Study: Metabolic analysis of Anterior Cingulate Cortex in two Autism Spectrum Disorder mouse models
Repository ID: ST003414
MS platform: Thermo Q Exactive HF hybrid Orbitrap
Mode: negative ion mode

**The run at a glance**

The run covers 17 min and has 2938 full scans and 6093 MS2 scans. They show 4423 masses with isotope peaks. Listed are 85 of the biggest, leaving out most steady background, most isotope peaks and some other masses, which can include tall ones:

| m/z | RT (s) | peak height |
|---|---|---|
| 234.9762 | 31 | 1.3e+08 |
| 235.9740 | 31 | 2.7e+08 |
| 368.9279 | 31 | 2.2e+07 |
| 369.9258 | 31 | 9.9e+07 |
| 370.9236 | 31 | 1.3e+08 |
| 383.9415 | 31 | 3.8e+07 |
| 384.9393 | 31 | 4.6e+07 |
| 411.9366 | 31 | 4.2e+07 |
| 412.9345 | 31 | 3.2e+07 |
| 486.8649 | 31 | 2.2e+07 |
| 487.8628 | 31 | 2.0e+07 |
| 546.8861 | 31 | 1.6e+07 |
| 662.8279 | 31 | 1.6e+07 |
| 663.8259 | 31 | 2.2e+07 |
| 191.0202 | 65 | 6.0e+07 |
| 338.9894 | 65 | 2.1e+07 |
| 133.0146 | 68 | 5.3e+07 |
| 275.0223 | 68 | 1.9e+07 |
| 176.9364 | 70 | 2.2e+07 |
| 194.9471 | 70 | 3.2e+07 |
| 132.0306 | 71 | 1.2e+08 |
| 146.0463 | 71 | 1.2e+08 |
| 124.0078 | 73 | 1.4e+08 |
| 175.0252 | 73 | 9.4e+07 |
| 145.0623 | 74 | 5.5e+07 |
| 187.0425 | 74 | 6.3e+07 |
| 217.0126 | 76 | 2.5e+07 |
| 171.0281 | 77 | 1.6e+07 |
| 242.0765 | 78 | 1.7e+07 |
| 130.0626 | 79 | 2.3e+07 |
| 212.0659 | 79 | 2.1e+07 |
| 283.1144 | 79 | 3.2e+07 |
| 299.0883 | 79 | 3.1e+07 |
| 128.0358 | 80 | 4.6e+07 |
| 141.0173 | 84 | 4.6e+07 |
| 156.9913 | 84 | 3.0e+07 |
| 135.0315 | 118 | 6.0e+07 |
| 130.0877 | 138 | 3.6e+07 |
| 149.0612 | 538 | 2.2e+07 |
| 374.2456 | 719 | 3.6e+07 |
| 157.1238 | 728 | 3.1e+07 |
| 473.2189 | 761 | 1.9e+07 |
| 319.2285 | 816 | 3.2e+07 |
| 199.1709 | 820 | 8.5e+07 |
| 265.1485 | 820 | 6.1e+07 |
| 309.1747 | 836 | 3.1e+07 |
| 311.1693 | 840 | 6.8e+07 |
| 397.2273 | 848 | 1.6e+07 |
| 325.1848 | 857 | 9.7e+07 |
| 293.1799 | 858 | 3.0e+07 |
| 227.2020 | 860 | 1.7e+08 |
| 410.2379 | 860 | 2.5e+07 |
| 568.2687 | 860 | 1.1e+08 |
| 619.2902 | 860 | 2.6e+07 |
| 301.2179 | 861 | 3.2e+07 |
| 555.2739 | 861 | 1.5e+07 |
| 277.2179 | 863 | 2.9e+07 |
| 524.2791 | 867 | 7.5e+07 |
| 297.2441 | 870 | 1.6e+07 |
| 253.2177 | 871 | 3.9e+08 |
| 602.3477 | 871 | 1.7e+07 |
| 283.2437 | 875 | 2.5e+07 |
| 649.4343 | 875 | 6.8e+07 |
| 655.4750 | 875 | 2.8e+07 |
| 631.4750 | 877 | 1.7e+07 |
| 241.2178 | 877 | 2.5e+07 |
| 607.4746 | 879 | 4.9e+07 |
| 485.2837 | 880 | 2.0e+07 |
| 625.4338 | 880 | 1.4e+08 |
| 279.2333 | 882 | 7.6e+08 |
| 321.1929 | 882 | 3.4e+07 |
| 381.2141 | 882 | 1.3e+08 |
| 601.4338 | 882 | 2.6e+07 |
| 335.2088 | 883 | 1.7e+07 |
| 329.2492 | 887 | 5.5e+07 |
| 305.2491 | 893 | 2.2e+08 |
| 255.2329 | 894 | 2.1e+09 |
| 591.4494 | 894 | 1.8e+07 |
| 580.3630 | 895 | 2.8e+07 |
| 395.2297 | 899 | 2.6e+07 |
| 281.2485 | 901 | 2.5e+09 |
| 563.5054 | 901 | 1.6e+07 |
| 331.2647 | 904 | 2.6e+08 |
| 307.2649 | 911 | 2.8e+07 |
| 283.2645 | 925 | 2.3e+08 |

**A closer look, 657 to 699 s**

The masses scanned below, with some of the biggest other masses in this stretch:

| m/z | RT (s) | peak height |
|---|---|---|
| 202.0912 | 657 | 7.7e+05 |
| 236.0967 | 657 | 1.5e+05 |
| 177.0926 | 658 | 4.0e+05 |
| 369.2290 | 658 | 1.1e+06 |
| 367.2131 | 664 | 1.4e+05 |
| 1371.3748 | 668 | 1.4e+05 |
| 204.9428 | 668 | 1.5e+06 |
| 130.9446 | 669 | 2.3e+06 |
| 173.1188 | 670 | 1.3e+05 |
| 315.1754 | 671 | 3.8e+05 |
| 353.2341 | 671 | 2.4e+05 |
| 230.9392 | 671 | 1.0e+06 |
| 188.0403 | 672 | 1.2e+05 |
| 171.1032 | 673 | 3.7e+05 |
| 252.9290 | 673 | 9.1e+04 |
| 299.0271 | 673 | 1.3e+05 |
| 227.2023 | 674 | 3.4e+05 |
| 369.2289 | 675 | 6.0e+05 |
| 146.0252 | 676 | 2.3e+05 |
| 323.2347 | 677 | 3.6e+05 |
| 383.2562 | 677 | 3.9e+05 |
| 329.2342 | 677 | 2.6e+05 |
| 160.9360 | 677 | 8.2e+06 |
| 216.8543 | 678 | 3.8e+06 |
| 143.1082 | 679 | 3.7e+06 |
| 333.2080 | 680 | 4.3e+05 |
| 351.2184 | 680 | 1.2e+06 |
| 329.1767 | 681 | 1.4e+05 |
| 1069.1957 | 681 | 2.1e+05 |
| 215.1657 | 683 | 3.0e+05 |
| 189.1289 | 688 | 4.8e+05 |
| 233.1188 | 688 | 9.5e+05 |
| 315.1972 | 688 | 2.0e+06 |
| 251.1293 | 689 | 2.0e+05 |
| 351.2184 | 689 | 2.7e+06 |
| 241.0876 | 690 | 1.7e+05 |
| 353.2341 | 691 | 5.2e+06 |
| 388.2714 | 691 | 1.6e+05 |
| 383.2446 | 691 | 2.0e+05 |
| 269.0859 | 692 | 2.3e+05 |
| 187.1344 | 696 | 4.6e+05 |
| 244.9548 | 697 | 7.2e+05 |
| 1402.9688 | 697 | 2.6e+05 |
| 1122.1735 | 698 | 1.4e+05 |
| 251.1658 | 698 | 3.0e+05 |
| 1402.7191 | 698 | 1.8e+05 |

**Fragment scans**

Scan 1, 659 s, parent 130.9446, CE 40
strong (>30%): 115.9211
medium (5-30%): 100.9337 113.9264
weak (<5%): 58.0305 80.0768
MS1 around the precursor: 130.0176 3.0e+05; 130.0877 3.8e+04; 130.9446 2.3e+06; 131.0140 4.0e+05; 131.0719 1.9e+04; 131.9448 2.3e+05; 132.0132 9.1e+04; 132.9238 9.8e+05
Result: Reads as inorganic or metal-containing ion. Estimated probability 0.80.

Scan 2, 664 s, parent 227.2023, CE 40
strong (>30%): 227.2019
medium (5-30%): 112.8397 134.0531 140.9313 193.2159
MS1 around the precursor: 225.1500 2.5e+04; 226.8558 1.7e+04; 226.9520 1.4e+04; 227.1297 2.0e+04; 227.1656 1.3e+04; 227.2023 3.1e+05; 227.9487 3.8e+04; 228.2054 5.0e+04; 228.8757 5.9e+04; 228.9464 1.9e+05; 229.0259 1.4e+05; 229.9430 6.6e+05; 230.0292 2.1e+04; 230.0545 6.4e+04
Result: The ion is C14H27O2-.

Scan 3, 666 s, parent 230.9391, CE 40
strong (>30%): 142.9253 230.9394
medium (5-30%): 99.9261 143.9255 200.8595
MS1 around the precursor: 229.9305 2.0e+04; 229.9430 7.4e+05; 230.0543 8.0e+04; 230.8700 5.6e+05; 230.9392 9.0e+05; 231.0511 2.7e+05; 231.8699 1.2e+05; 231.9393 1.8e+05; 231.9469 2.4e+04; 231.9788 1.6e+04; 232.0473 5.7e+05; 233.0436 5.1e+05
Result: Reads as inorganic or metal-containing ion. Estimated probability 0.80.

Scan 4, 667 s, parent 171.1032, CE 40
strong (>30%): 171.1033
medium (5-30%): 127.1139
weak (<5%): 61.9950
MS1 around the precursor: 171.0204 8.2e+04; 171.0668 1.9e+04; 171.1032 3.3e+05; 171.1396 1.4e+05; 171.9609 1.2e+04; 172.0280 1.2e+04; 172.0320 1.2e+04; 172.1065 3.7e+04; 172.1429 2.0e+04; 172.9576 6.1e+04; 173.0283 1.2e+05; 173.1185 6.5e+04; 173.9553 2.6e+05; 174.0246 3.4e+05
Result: The ion is C9H15O3-. A better scan would help confirm this. Estimated probability 0.93.
Peak formulas, by exact mass: m/z 171.1033 C9H15O3- (precursor); m/z 127.1139 C8H15O-

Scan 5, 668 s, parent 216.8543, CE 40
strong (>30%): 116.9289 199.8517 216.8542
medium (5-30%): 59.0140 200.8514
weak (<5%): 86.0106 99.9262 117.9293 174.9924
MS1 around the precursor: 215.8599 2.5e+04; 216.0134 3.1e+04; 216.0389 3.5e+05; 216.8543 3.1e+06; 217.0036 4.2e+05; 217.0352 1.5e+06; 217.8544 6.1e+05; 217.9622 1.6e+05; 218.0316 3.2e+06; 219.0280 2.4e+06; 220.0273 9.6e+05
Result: Reads as inorganic or metal-containing ion. Estimated probability 0.80.

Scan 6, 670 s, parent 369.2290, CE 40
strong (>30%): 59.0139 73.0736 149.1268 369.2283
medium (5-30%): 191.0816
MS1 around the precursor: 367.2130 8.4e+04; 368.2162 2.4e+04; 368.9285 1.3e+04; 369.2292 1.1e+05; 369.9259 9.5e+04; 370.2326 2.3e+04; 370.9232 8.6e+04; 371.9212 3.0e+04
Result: Best ion formula, uncertain: C20H33O6-. Estimated probability 0.88.
Peak formulas, by exact mass: m/z 369.2283 C20H33O6- (precursor); m/z 59.0139 C2H3O2-

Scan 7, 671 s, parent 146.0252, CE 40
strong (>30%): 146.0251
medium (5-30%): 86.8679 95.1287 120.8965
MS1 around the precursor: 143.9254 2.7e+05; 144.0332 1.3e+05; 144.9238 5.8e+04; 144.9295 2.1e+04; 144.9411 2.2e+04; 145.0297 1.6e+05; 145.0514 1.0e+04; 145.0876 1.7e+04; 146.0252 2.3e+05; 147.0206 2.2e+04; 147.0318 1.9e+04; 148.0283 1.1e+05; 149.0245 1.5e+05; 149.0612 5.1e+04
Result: Ion C8H4NO2-, likely [M-H]- of C8H5NO2; structure open.

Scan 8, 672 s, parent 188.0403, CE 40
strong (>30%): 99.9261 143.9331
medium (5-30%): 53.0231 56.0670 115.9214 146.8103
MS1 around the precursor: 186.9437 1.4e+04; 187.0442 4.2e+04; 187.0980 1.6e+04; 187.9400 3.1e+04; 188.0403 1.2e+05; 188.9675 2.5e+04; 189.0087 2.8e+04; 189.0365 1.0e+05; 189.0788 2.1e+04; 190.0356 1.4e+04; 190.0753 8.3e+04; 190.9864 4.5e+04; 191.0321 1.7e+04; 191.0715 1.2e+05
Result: Reads as inorganic or metal-containing ion. A better scan would help confirm this. Estimated probability 0.78.

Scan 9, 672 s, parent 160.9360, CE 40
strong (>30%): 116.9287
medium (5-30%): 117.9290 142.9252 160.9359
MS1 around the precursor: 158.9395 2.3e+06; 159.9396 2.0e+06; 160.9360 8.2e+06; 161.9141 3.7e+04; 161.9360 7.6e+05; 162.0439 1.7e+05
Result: Reads as inorganic or metal-containing ion. Estimated probability 0.80.

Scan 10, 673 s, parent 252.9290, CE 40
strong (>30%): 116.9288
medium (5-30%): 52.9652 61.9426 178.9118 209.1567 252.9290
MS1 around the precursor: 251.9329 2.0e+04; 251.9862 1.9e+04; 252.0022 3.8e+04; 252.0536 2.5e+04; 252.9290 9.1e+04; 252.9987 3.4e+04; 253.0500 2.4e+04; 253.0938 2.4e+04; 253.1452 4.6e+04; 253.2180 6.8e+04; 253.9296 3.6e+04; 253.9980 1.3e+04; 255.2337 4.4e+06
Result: Reads as inorganic or metal-containing ion. A better scan would help confirm this. Estimated probability 0.78. The spectrum may be mixed.

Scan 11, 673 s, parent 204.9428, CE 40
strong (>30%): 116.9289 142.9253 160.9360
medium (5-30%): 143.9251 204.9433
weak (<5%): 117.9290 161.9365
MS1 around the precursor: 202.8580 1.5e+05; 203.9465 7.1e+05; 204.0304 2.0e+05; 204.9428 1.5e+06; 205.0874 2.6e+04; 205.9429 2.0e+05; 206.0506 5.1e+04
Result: Reads as inorganic or metal-containing ion. Estimated probability 0.80.

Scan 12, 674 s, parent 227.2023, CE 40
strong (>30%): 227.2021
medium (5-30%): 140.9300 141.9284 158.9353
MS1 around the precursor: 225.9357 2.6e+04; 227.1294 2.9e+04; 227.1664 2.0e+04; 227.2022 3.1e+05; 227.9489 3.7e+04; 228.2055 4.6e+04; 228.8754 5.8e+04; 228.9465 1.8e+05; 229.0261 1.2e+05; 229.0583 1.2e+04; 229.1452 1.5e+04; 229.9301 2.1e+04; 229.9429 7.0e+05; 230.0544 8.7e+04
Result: The ion is C14H27O2-.

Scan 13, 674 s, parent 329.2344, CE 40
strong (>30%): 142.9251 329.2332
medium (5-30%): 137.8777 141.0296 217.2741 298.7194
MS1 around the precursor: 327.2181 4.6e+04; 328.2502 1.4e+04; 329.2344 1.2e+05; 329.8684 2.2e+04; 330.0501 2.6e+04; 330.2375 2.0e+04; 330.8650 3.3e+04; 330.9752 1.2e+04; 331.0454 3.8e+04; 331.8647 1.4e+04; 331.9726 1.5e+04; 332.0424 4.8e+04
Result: Best ion formula, uncertain: C18H33O5-. Some main peaks are unassigned, so the spectrum may be mixed.

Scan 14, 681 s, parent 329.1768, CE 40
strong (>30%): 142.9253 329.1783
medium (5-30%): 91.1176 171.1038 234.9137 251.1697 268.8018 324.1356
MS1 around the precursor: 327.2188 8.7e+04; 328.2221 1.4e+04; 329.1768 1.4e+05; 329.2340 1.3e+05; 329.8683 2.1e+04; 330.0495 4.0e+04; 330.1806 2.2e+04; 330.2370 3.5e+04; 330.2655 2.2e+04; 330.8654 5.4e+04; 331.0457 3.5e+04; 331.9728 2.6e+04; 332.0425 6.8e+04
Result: Best ion formula, uncertain: C20H25O4-. The spectrum may be mixed.

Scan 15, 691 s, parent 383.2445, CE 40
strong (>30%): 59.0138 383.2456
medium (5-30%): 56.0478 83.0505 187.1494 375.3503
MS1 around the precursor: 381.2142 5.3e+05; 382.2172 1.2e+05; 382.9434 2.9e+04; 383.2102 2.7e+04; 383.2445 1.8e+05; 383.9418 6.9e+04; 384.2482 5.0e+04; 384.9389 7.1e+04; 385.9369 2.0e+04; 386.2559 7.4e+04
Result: The ion is C21H35O6-. Estimated probability 0.92.
Peak formulas, by exact mass: m/z 383.2456 C21H35O6- (precursor); m/z 187.1494 C14H19-; m/z 83.0505 C5H7O-; m/z 59.0138 C2H3O2-

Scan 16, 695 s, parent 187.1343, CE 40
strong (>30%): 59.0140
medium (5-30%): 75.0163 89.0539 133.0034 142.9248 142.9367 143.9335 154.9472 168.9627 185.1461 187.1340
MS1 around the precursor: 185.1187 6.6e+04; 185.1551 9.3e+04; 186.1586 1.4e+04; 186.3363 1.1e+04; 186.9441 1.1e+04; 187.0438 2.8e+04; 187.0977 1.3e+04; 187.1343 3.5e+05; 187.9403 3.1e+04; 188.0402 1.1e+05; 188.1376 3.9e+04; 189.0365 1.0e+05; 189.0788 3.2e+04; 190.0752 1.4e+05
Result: The ion is C10H19O3-. Estimated probability 0.99.
Peak formulas, by exact mass: m/z 187.1340 C10H19O3- (precursor); m/z 59.0140 C2H3O2-

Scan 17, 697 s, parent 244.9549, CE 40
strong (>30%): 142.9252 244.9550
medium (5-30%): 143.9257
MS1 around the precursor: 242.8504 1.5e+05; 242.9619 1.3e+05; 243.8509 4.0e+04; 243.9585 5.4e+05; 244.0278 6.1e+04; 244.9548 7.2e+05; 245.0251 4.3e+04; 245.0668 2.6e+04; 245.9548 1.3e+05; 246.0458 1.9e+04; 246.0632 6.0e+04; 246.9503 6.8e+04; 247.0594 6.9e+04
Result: C5H5BrF3N2O- fits the precursor's mass; [M-H]- of C5H6BrF3N2O. Structure not assigned.
Peak formulas, by exact mass: m/z 244.9550 C5H5BrF3N2O- (precursor); m/z 142.9252 C3BrN2-

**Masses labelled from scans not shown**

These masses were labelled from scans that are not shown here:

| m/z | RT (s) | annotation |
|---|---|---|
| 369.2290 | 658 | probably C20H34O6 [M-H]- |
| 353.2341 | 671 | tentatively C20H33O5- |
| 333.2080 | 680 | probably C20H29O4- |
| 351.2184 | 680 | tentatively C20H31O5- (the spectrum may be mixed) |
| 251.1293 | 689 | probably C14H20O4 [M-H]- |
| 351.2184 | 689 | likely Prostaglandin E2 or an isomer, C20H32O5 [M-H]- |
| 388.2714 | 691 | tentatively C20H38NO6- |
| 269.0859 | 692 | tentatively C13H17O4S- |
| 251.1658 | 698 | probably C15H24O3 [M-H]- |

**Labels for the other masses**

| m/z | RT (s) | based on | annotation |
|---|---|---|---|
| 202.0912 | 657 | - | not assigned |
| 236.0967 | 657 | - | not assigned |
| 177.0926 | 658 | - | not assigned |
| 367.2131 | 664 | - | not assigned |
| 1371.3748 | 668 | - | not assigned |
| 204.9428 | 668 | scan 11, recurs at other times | probably an inorganic or metal-containing ion (perhaps background, or a peak's tail) |
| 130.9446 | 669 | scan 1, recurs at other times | probably an inorganic or metal-containing ion (perhaps background, or a peak's tail) |
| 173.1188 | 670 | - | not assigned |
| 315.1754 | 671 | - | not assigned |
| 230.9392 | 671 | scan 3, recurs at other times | probably an inorganic or metal-containing ion (perhaps background, or a peak's tail) |
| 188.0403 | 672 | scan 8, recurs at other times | probably an inorganic or metal-containing ion (perhaps background, or a peak's tail) |
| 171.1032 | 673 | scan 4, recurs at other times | probably C9H15O3- (perhaps background, or a peak's tail) |
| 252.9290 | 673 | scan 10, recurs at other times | probably an inorganic or metal-containing ion (perhaps background, or a peak's tail) |
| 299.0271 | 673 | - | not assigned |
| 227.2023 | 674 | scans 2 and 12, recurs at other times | probably C14H27O2- (perhaps background, or a peak's tail) |
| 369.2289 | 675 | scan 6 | tentatively C20H33O6- |
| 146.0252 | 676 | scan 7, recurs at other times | probably C8H5NO2 [M-H]- (perhaps background, or a peak's tail) |
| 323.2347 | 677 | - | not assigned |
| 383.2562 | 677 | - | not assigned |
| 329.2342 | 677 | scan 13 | tentatively C18H33O5- (the spectrum may be mixed) |
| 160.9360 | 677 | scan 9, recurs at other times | probably an inorganic or metal-containing ion (perhaps background, or a peak's tail) |
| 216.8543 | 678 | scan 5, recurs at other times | probably an inorganic or metal-containing ion (perhaps background, or a peak's tail) |
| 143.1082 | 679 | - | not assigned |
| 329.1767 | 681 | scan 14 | tentatively C20H25O4- (the spectrum may be mixed) |
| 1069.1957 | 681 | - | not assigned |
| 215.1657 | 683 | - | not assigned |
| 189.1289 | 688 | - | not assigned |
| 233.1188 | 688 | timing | probably [M-H-H2O]- of the molecule that gives 251.1293 (C14H20O4) |
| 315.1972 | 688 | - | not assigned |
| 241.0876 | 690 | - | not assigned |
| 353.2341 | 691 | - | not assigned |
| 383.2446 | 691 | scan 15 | C21H35O6- |
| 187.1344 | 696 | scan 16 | C10H19O3- |
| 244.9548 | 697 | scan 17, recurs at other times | probably C5H6BrF3N2O [M-H]- (perhaps background, or a peak's tail) |
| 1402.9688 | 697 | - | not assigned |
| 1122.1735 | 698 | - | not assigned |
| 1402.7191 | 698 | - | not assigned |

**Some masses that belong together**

- At 689 s, 2 masses probably come from one molecule, C14H20O4: 251.1293 [M-H]- and 233.1188 [M-H-H2O]-.